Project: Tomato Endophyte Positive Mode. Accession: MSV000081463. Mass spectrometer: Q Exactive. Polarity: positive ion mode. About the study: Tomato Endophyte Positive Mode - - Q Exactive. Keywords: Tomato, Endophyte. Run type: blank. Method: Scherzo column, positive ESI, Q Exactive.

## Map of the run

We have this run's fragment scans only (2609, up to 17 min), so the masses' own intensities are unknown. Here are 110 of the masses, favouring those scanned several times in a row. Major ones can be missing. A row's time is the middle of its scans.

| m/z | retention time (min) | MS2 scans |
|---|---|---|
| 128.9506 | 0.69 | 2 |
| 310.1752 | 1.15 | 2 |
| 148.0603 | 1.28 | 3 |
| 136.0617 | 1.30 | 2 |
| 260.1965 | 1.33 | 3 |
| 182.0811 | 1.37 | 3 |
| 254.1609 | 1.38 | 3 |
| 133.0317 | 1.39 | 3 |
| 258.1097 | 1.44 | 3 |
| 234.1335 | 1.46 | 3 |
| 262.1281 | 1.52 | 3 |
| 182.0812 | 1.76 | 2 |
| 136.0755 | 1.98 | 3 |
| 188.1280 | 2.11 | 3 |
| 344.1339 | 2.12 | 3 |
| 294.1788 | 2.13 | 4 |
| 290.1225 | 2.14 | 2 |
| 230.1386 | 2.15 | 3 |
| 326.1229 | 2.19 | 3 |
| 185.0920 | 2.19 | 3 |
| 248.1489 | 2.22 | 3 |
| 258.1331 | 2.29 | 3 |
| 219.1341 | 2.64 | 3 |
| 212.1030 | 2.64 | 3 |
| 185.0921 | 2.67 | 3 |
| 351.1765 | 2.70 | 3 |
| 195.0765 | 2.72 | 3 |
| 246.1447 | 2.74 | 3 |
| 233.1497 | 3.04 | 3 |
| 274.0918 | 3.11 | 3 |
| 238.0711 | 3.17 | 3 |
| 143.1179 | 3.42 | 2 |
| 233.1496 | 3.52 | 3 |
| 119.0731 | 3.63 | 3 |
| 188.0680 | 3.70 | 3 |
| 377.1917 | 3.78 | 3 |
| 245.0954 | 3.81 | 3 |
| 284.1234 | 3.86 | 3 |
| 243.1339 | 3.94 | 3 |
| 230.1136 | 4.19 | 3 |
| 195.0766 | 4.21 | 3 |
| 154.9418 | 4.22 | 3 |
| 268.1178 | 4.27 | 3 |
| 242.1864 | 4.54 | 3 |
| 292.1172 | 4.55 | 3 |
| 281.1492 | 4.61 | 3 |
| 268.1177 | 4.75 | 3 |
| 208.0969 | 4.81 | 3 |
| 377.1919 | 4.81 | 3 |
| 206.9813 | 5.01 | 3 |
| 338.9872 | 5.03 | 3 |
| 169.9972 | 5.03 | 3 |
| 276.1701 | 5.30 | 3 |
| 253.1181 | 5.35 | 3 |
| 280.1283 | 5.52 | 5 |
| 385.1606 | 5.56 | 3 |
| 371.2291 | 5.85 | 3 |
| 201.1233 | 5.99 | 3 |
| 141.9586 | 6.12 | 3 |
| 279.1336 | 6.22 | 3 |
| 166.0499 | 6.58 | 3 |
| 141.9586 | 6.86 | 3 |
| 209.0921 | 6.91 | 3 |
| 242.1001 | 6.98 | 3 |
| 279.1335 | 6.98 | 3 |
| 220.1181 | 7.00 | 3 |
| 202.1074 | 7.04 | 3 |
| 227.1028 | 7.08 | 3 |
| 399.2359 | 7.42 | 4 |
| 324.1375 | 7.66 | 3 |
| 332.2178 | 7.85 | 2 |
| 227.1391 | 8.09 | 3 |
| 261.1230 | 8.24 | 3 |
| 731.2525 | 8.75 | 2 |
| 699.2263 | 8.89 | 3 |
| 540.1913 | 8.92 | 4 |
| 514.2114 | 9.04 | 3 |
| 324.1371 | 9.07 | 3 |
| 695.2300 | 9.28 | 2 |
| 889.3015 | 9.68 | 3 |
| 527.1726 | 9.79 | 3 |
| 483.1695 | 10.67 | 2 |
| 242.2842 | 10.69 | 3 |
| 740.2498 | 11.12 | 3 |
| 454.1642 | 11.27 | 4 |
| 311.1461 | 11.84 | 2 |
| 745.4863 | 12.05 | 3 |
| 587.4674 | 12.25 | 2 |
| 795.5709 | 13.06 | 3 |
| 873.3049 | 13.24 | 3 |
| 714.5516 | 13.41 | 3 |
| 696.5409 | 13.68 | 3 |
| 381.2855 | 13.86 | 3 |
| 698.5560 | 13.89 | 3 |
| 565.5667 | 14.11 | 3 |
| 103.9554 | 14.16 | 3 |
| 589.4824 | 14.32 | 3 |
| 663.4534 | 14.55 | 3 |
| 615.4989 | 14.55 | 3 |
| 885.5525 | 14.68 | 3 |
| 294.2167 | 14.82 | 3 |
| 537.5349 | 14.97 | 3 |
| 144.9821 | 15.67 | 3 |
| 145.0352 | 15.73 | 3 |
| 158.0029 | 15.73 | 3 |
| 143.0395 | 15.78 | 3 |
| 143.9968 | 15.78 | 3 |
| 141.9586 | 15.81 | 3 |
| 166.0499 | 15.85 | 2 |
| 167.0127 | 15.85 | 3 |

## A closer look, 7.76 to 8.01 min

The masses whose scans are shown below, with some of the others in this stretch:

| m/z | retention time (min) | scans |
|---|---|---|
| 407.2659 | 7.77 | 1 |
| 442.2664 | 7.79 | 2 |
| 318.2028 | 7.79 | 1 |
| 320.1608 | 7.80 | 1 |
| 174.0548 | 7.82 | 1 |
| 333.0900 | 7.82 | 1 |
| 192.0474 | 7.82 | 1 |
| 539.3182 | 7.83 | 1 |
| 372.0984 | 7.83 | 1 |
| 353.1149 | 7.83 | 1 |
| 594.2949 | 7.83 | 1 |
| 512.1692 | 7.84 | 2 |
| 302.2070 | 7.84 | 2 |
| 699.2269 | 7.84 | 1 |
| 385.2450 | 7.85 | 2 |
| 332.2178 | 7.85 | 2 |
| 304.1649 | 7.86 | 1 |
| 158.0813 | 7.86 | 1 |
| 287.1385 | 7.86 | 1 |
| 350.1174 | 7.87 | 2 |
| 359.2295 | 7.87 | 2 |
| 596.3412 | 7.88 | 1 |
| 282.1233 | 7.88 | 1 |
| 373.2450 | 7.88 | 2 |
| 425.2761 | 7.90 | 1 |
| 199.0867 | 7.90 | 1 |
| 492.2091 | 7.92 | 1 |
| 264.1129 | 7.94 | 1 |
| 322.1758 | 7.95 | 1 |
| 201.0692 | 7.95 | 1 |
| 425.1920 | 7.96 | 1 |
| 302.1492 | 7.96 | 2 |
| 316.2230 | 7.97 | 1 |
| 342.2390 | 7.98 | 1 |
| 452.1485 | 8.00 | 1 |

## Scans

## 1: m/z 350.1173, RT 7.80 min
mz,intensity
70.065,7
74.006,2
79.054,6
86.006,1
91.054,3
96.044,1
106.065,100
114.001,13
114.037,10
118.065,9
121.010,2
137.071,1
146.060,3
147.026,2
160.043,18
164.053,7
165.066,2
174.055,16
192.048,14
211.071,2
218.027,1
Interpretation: Neutral formula C16H19N3O4S ([M+H]+); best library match Ampicillin, SMILES CC1(C)SC2C(N=C(O)C(N)c3ccccc3)C(=O)N2C1C(=O)O. Belongs to Lactams.
Peaks: 70.065 C4H8N+; 74.006 C2H4NS+; 79.054 C6H7+ from *c1ccccc1; 86.006 C3H4NS+; 91.054 C7H7+ benzyl/tropylium; 96.044 C5H6NO+; 106.065 C7H8N+ from *C(N)c1ccccc1; 114.001 C4H4NOS+; 114.037 C5H8NS+; 118.065 C8H8N+; 121.010 C7H5S+; 137.071 C7H9N2O+; 146.060 C9H8NO+; 147.026 C9H7S+; 160.043 C6H10NO2S+; 164.053 C9H10NS+; 165.066 C8H9N2O2+; 174.055 C10H8NO2+; 192.048 C10H10NOS+; 218.027 C11H8NO2S+

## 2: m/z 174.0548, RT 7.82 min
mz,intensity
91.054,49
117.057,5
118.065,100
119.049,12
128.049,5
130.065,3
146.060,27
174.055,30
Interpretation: Ion formula C10H8NO2+; adduct and structure open. Confidence 1.00.
Peaks: 91.054 C7H7+; 118.065 C8H8N+; 119.049 C8H7O+; 128.049 C9H6N+; 146.060 C9H8NO+; 174.055 C10H8NO2+ (precursor)

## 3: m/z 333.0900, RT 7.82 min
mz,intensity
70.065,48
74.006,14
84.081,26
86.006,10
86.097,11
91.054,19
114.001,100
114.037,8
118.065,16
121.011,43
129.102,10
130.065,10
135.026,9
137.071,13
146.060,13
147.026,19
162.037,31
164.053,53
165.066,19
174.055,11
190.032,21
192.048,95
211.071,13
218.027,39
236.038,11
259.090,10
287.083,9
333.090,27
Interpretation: Likely formula C16H16N2O4S ([M+H]+, ion C16H17N2O4S+). Confidence 0.75.
Peaks: 70.065 C4H8N+; 74.006 C2H4NS+; 84.081 C5H10N+; 86.006 C3H4NS+; 91.054 C7H7+; 114.001 C4H4NOS+; 114.037 C5H8NS+; 118.065 C8H8N+; 121.011 C7H5S+; 130.065 C9H8N+; 135.026 C8H7S+; 137.071 C7H9N2O+; 146.060 C9H8NO+; 147.026 C9H7S+; 162.037 C9H8NS+; 164.053 C9H10NS+; 165.066 C8H9N2O2+; 174.055 C10H8NO2+; 190.032 C10H8NOS+; 192.048 C10H10NOS+; 211.071 C9H11N2O4+; 218.027 C11H8NO2S+; 236.038 C11H10NO3S+; 259.090 C14H15N2OS+; 333.090 C16H17N2O4S+ (precursor)
Possible structures for C16H18N2O5S [M+H-H2O]+ (probability): CC1(C)SC2C(NC(=O)C(O)c3ccccc3)C(=O)N2C1C(=O)O, p=11%; not listed, p=89%

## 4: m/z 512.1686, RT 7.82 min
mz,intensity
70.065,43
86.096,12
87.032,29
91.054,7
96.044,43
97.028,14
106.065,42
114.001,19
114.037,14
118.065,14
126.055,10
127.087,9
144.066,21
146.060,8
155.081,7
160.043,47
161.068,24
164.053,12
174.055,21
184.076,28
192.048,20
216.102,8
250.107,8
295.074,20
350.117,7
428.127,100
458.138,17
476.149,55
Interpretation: Likely formula C22H29N3O9S ([M+H]+, ion C22H30N3O9S+). Confidence 0.96. Class: Peptidomimetics.
Peaks: 70.065 C4H8N+; 86.096 C5H12N+; 91.054 C7H7+; 96.044 C5H6NO+; 97.028 C5H5O2+; 106.065 C7H8N+; 114.001 C4H4NOS+; 114.037 C5H8NS+; 118.065 C8H8N+; 126.055 C6H8NO2+; 127.087 C6H11N2O+; 144.066 C6H10NO3+; 146.060 C9H8NO+; 155.081 C7H11N2O2+; 160.043 C6H10NO2S+; 164.053 C9H10NS+; 174.055 C10H8NO2+; 192.048 C10H10NOS+; 216.102 C13H14NO2+; 250.107 C13H16NO4+; 295.074 C13H15N2O4S+; 350.117 C16H20N3O4S+; 428.127 C21H22N3O5S+; 458.138 C22H24N3O6S+; 476.149 C22H26N3O7S+
Possible structures for C22H29N3O9S [M+H]+ (probability): CC1(C)SC2C(NC(=O)C(NCC(=O)C(O)C(O)C(O)CO)c3ccccc3)C(=O)N2C1C(=O)O (in silico), p=11%; CC1(C)SC2C(NC(=O)C(NC(C=O)C(O)C(O)C(O)CO)c3ccccc3)C(=O)N2C1C(=O)O (in silico), p=6%; not listed, p=83%

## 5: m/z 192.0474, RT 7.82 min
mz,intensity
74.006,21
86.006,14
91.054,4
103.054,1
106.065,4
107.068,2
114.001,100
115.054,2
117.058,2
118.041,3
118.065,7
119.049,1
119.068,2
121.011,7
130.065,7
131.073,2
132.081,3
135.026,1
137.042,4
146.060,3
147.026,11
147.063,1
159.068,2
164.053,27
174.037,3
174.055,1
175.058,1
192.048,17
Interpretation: Ion formula C10H10NOS+; adduct and structure open. Confidence 0.97.
Peaks: 74.006 C2H4NS+; 86.006 C3H4NS+; 91.054 C7H7+; 106.065 C7H8N+; 114.001 C4H4NOS+; 118.065 C8H8N+; 121.011 C7H5S+; 130.065 C9H8N+; 137.042 C8H9S+; 147.026 C9H7S+; 164.053 C9H10NS+; 192.048 C10H10NOS+ (precursor)

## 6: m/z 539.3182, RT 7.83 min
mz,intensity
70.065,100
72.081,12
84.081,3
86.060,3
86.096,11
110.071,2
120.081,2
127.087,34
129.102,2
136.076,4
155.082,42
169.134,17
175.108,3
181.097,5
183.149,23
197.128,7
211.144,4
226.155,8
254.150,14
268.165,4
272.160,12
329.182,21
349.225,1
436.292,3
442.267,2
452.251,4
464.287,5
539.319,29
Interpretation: Likely formula C25H42N6O7 ([M+H]+, ion C25H43N6O7+). Confidence 0.98. Class: Polypeptides.
Peaks: 70.065 C4H8N+; 72.081 C4H10N+; 86.096 C5H12N+; 127.087 C6H11N2O+; 155.082 C7H11N2O2+; 169.134 C9H17N2O+; 181.097 C9H13N2O2+; 183.149 C10H19N2O+; 197.128 C10H17N2O2+; 211.144 C11H19N2O2+; 226.155 C11H20N3O2+; 254.150 C12H20N3O3+; 268.165 C13H22N3O3+; 272.160 C12H22N3O4+; 329.182 C14H25N4O5+; 452.251 C21H34N5O6+; 464.287 C23H38N5O5+; 539.319 C25H43N6O7+ (precursor)

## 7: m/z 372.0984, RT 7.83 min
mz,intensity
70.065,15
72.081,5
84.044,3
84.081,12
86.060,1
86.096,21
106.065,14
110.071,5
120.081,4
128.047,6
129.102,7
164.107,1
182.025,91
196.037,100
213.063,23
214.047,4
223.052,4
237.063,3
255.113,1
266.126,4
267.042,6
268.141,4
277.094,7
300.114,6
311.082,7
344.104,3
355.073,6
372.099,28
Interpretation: Appears at about the same time as scan 1, and together they fit one molecule, C16H19N3O4S, as [M+H]+ there and [M+Na]+ here. Putatively Ampicillin (C16H19N3O4S, [M+Na]+): CC1(C)SC2C(N=C(O)C(N)c3ccccc3)C(=O)N2C1C(=O)O. Compound class: Lactams.
Peaks: 106.065 C7H8N+ from *C(N)c1ccccc1; 128.047 C7H7NNa+; 196.037 C10H7NNaO2+; 213.063 C10H10N2NaO2+; 214.047 C10H9NNaO3+; 223.052 C8H12N2NaO2S+; 237.063 C12H10N2NaO2+; 266.126 C14H17N3NaO+; 267.042 C9H12N2NaO4S+; 268.141 C14H19N3NaO+; 277.094 C15H14N2NaO2+; 300.114 C14H19N3NaOS+; 311.082 C15H16N2NaO2S+; 344.104 C15H19N3NaO3S+; 355.073 C16H16N2NaO4S+; 372.099 C16H19N3NaO4S+ (precursor)

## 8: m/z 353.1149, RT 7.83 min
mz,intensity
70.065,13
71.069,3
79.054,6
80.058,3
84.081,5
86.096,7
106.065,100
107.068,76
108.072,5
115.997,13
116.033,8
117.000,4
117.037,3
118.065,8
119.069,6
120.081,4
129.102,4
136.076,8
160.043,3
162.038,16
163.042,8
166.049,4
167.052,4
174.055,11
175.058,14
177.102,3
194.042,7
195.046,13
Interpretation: By mass alone: 136.076 C8H10NO+, 118.065 C8H8N+, 106.065 C7H8N+, 86.096 C5H12N+, 84.081 C5H10N+, 79.054 C6H7+, 70.065 C4H8N+. No formula scored well. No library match.

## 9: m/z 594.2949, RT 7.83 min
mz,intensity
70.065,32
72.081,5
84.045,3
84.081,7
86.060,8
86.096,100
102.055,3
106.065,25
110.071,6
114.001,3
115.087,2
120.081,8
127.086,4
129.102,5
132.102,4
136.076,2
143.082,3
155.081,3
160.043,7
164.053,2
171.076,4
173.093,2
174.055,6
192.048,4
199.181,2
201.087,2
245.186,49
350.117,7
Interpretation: By mass alone: 129.102 C6H13N2O+, 120.081 C8H10N+, 110.071 C5H8N3+, 106.065 C7H8N+, 86.096 C5H12N+, 86.060 C4H8NO+, 84.081 C5H10N+, 72.081 C4H10N+, 70.065 C4H8N+. Commonly read as 86.096 (leucine or isoleucine immonium), 70.065 (proline immonium), though other structures fit. No formula scored well. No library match.

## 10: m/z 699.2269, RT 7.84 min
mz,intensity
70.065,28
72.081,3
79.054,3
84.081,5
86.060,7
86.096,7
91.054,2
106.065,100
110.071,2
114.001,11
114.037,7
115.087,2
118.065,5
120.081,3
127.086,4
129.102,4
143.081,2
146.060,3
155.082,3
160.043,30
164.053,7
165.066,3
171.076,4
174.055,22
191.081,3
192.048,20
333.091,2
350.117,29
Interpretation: Appears at about the same time as scan 1, and the two masses fit one molecule, C16H19N3O4S, as [M+H]+ there and [2M+H]+ here. The ion is then C32H39N6O8S2+.
Peaks: 70.065 C4H8N+; 84.081 C5H10N+; 86.060 C4H8NO+; 86.096 C5H12N+; 106.065 C7H8N+; 114.001 C4H4NOS+; 114.037 C5H8NS+; 118.065 C8H8N+; 127.086 C6H11N2O+; 160.043 C6H10NO2S+; 164.053 C9H10NS+; 171.076 C7H11N2O3+; 174.055 C10H8NO2+; 192.048 C10H10NOS+

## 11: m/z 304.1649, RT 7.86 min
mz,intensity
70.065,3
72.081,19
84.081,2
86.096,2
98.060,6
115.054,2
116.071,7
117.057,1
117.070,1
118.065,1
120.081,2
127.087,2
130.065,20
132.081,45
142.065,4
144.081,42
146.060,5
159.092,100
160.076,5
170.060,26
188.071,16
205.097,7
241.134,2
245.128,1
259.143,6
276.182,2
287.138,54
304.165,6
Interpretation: [M+H]+ of C16H21N3O3; probably tryptophylvaline, CC(C)C(NC(=O)C(N)Cc1c[nH]c2ccccc12)C(=O)O or a near isomer. Confidence 0.75. Class: Carboxylic acids and derivatives.
Peaks: 72.081 C4H10N+; 98.060 C5H8NO+; 116.071 C5H10NO2+; 130.065 C9H8N+; 132.081 C9H10N+; 144.081 C10H10N+; 146.060 C9H8NO+; 159.092 C10H11N2+; 160.076 C10H10NO+; 170.060 C11H8NO+; 188.071 C11H10NO2+; 205.097 C11H13N2O2+; 259.143 C15H19N2O2+; 287.138 C16H19N2O3+; 304.165 C16H22N3O3+ (precursor)

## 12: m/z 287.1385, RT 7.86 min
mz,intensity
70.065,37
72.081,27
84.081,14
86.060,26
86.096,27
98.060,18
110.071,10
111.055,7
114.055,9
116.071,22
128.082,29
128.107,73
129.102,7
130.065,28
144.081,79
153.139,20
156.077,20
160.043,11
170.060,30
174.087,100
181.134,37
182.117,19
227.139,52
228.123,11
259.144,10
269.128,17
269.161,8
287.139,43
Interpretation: Appears at about the same time as scan 11, and the two masses fit one molecule, C16H21N3O3, as [M+H]+ there and [M+H-NH3]+ here. That would make the ion C16H19N2O3+.
Peaks: 70.065 C4H8N+; 72.081 C4H10N+; 84.081 C5H10N+; 86.060 C4H8NO+; 86.096 C5H12N+; 98.060 C5H8NO+; 111.055 C5H7N2O+; 114.055 C5H8NO2+; 116.071 C5H10NO2+; 128.107 C7H14NO+; 129.102 C6H13N2O+; 130.065 C9H8N+; 144.081 C10H10N+; 170.060 C11H8NO+; 182.117 C10H16NO2+; 259.144 C15H19N2O2+; 269.128 C16H17N2O2+; 287.139 C16H19N2O3+ (precursor)

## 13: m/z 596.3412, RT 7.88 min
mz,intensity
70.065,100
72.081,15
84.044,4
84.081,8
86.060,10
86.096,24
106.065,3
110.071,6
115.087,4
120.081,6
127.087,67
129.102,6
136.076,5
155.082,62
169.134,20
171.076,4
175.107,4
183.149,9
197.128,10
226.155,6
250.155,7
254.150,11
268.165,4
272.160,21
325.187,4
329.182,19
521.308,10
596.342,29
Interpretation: Likely formula C27H45N7O8 ([M+H]+, ion C27H46N7O8+). Confidence 0.88. Class: Polypeptides.
Peaks: 70.065 C4H8N+; 72.081 C4H10N+; 84.081 C5H10N+; 86.060 C4H8NO+; 86.096 C5H12N+; 110.071 C5H8N3+; 120.081 C8H10N+; 127.087 C6H11N2O+; 129.102 C6H13N2O+; 136.076 C8H10NO+; 155.082 C7H11N2O2+; 169.134 C9H17N2O+; 171.076 C7H11N2O3+; 183.149 C10H19N2O+; 197.128 C10H17N2O2+; 226.155 C11H20N3O2+; 250.155 C13H20N3O2+; 254.150 C12H20N3O3+; 272.160 C12H22N3O4+; 329.182 C14H25N4O5+; 521.308 C25H41N6O6+; 596.342 C27H46N7O8+ (precursor)
Possible structures for C27H45N7O8 [M+H]+ (probability): CC(C)CC(NC(=O)C1CCCN1C(=O)CN)C(=O)NCC(=O)N1CCCC1C(=O)NC(C(=O)NCC(=O)O)C(C)C (in silico), p=10%; not listed, p=90%

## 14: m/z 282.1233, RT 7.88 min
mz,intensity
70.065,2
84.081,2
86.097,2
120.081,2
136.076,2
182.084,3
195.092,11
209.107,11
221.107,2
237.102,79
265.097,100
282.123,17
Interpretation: Ion formula C16H16N3O2+; adduct and structure open. Confidence 1.00.
Peaks: 195.092 C13H11N2+; 209.107 C14H13N2+; 237.102 C15H13N2O+; 265.097 C16H13N2O2+; 282.123 C16H16N3O2+ (precursor)

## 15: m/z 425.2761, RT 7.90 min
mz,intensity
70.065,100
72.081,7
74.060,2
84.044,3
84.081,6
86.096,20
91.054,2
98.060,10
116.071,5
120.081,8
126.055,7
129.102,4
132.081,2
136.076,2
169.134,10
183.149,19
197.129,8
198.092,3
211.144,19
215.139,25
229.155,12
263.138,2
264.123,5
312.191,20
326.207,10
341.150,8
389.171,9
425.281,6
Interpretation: Likely formula C21H36N4O5 ([M+H]+, ion C21H37N4O5+). Confidence 0.98. Class: Polypeptides.
Peaks: 70.065 C4H8N+; 72.081 C4H10N+; 84.081 C5H10N+; 86.096 C5H12N+; 98.060 C5H8NO+; 116.071 C5H10NO2+; 120.081 C8H10N+; 126.055 C6H8NO2+; 129.102 C6H13N2O+; 169.134 C9H17N2O+; 183.149 C10H19N2O+; 197.129 C10H17N2O2+; 211.144 C11H19N2O2+; 215.139 C10H19N2O3+; 229.155 C11H21N2O3+; 264.123 C14H18NO4+; 312.191 C15H26N3O4+; 326.207 C16H28N3O4+
Possible structures for C21H36N4O5 [M+H]+ (probability): CCC(C)C(N)C(=O)N1CCCC1C(=O)N1CCCC1C(=O)NC(C(=O)O)C(C)C (in silico), p=12%; CC(C)CC(N)C(=O)N1CCCC1C(=O)N1CCCC1C(=O)NC(C(=O)O)C(C)C (in silico), p=6%; not listed, p=82%

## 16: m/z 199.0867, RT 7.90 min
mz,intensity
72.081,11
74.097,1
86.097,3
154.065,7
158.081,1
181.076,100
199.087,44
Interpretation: Likely formula C12H10N2O ([M+H]+, ion C12H11N2O+). Confidence 0.98.
Peaks: 154.065 C11H8N+; 181.076 C12H9N2+; 199.087 C12H11N2O+ (precursor)
Possible structures for C12H10N2O [M+H]+ (probability): OCc1nccc2c1[nH]c1ccccc12, p=18%; 9H-pyrido[3,4-b]indol-3-ylmethanol, OCc1cc2c(cn1)[nH]c1ccccc12, p=9%; not listed, p=73%

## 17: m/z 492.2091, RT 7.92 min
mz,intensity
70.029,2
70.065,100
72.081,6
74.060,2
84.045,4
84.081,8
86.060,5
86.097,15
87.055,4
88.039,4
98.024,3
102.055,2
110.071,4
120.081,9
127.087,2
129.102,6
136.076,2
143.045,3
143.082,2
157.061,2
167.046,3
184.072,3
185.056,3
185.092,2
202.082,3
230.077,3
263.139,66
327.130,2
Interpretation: Ion formula C22H30N5O8+; adduct and structure open. Confidence 1.00. Class: Polypeptides.
Peaks: 70.065 C4H8N+; 72.081 C4H10N+; 84.081 C5H10N+; 86.060 C4H8NO+; 86.097 C5H12N+; 88.039 C3H6NO2+; 120.081 C8H10N+; 129.102 C6H13N2O+; 263.139 C14H19N2O3+

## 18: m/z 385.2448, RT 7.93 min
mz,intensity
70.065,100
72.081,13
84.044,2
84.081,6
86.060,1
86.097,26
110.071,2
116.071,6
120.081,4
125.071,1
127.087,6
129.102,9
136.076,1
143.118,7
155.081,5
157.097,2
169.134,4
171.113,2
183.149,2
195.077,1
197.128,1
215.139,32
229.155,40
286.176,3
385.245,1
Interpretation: Likely formula C18H32N4O5 ([M+H]+, ion C18H33N4O5+). Confidence 0.99. Class: Polypeptides.
Peaks: 70.065 C4H8N+; 72.081 C4H10N+; 84.081 C5H10N+; 86.097 C5H12N+; 116.071 C5H10NO2+; 127.087 C6H11N2O+; 129.102 C6H13N2O+; 143.118 C7H15N2O+; 155.081 C7H11N2O2+; 215.139 C10H19N2O3+; 229.155 C11H21N2O3+; 385.245 C18H33N4O5+ (precursor)
Possible structures for C18H32N4O5 [M+H]+ (probability): CC(C)CC(NC(=O)C1CCCN1C(=O)CNC(=O)C(N)C(C)C)C(=O)O (in silico), p=4%; CCC(C)C(NC(=O)C1CCCN1C(=O)CNC(=O)C(N)C(C)C)C(=O)O (in silico), p=4%; CCC(C)C(NC(=O)C1CCCN1C(=O)C(NC(=O)CN)C(C)C)C(=O)O (in silico), p=3%; not listed, p=89%

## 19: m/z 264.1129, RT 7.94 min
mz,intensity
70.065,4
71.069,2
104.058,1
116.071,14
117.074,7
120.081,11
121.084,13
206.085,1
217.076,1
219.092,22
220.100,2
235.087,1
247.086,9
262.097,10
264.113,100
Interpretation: Ion formula C16H14N3O+; adduct and structure open. This ion alone may not settle the call. Confidence 0.95.
Peaks: 70.065 C4H8N+; 120.081 C8H10N+; 219.092 C15H11N2+; 247.086 C16H11N2O+; 264.113 C16H14N3O+ (precursor)

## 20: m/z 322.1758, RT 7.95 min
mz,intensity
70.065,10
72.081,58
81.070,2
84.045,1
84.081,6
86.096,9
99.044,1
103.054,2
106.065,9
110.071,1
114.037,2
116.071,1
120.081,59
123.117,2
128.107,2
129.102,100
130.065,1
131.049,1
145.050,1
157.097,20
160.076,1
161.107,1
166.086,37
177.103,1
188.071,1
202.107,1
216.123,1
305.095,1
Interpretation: [M+H]+ of C16H23N3O4; a weak lead is Val-Gly-Phe, CC(C)C(N)C(=O)NCC(=O)NC(Cc1ccccc1)C(=O)O or something close to it. Confidence 0.68. Class: Polypeptides.
Peaks: 70.065 C4H8N+; 72.081 C4H10N+; 84.081 C5H10N+; 86.096 C5H12N+; 106.065 C7H8N+; 120.081 C8H10N+; 129.102 C6H13N2O+; 157.097 C7H13N2O2+; 166.086 C9H12NO2+

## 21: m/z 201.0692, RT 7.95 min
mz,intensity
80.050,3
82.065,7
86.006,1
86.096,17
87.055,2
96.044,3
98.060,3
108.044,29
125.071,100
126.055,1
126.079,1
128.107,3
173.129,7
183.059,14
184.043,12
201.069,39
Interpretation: Ion formula C8H13N2O2S+; adduct and structure open. Confidence 0.99.
Peaks: 82.065 C5H8N+; 86.096 C5H12N+; 108.044 C6H6NO+; 125.071 C6H9N2O+; 183.059 C8H11N2OS+; 184.043 C8H10NO2S+; 201.069 C8H13N2O2S+ (precursor)

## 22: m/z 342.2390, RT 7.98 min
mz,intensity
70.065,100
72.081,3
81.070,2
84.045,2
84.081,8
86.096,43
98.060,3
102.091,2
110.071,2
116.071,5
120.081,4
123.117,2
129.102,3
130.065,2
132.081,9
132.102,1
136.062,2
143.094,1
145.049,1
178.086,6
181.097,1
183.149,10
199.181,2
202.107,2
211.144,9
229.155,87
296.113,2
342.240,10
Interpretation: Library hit: diprotin A; C17H31N3O4; [M+H]+; CCC(C)C(N)C(=O)N1CCCC1C(=O)NC(C(=O)O)C(C)CC. Isomers are not excluded. Belongs to Organic acids and derivatives / Carboxylic acids and derivatives.
Peaks: 70.065 C4H8N+; 86.096 C5H12N+; 98.060 C5H8NO+; 132.102 C6H14NO2+; 183.149 C10H19N2O+; 211.144 C11H19N2O2+; 229.155 C11H21N2O3+; 342.240 C17H32N3O4+ (precursor)

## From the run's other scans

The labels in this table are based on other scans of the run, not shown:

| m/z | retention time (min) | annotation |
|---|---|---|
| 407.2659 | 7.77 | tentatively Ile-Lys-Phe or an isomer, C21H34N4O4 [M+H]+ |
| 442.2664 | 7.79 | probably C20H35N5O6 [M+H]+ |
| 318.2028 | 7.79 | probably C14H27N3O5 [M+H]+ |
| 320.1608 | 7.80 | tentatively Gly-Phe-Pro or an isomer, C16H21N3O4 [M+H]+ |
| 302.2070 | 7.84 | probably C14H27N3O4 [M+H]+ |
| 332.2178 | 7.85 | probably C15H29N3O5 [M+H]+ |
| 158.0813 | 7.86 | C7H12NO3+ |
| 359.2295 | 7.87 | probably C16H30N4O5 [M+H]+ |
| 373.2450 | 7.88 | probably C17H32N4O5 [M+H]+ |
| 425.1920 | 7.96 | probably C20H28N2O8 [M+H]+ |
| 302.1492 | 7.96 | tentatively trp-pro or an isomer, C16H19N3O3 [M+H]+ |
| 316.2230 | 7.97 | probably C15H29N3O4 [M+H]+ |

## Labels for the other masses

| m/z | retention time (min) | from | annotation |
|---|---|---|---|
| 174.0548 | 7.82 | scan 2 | C10H8NO2+ |
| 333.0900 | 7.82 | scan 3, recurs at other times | probably C16H16N2O4S [M+H]+ (perhaps background, or a peak's tail) |
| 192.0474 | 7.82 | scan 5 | C10H10NOS+ |
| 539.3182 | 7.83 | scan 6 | probably C25H42N6O7 [M+H]+ |
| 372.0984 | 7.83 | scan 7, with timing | probably [M+Na]+ of the molecule that gives 350.1174 (putatively Ampicillin) |
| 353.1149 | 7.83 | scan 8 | unassigned |
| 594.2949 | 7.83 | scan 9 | unassigned |
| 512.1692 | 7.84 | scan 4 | probably C22H29N3O9S [M+H]+ |
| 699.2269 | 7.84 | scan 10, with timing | probably [2M+H]+ of the molecule that gives 350.1174 (putatively Ampicillin) |
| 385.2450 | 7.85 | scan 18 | probably C18H32N4O5 [M+H]+ |
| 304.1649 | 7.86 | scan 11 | likely tryptophylvaline or an isomer, C16H21N3O3 [M+H]+ |
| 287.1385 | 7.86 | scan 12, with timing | probably [M+H-NH3]+ of the molecule that gives 304.1649 (likely tryptophylvaline or an isomer) |
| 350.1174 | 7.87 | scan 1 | putatively Ampicillin, C16H19N3O4S [M+H]+ |
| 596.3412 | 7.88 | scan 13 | probably C27H45N7O8 [M+H]+ |
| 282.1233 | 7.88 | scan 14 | C16H16N3O2+ |
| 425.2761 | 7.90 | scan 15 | probably C21H36N4O5 [M+H]+ |
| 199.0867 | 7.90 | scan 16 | probably C12H10N2O [M+H]+ |
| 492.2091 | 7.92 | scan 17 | C22H30N5O8+ |
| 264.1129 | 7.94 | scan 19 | probably C16H14N3O+ |
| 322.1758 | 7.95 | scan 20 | tentatively Val-Gly-Phe or an isomer, C16H23N3O4 [M+H]+ |
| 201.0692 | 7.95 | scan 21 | C8H13N2O2S+ |
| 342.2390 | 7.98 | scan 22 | putatively diprotin A or an isomer, C17H31N3O4 [M+H]+ |
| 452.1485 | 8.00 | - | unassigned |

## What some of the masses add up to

- At 7.86 min, 2 masses probably come from one molecule, likely tryptophylvaline or an isomer (C16H21N3O3): 304.1649 [M+H]+ and 287.1385 [M+H-NH3]+.
- At 7.87 min, 3 masses probably come from one molecule, putatively Ampicillin (C16H19N3O4S): 350.1174 [M+H]+, 372.0984 [M+Na]+ and 699.2269 [2M+H]+.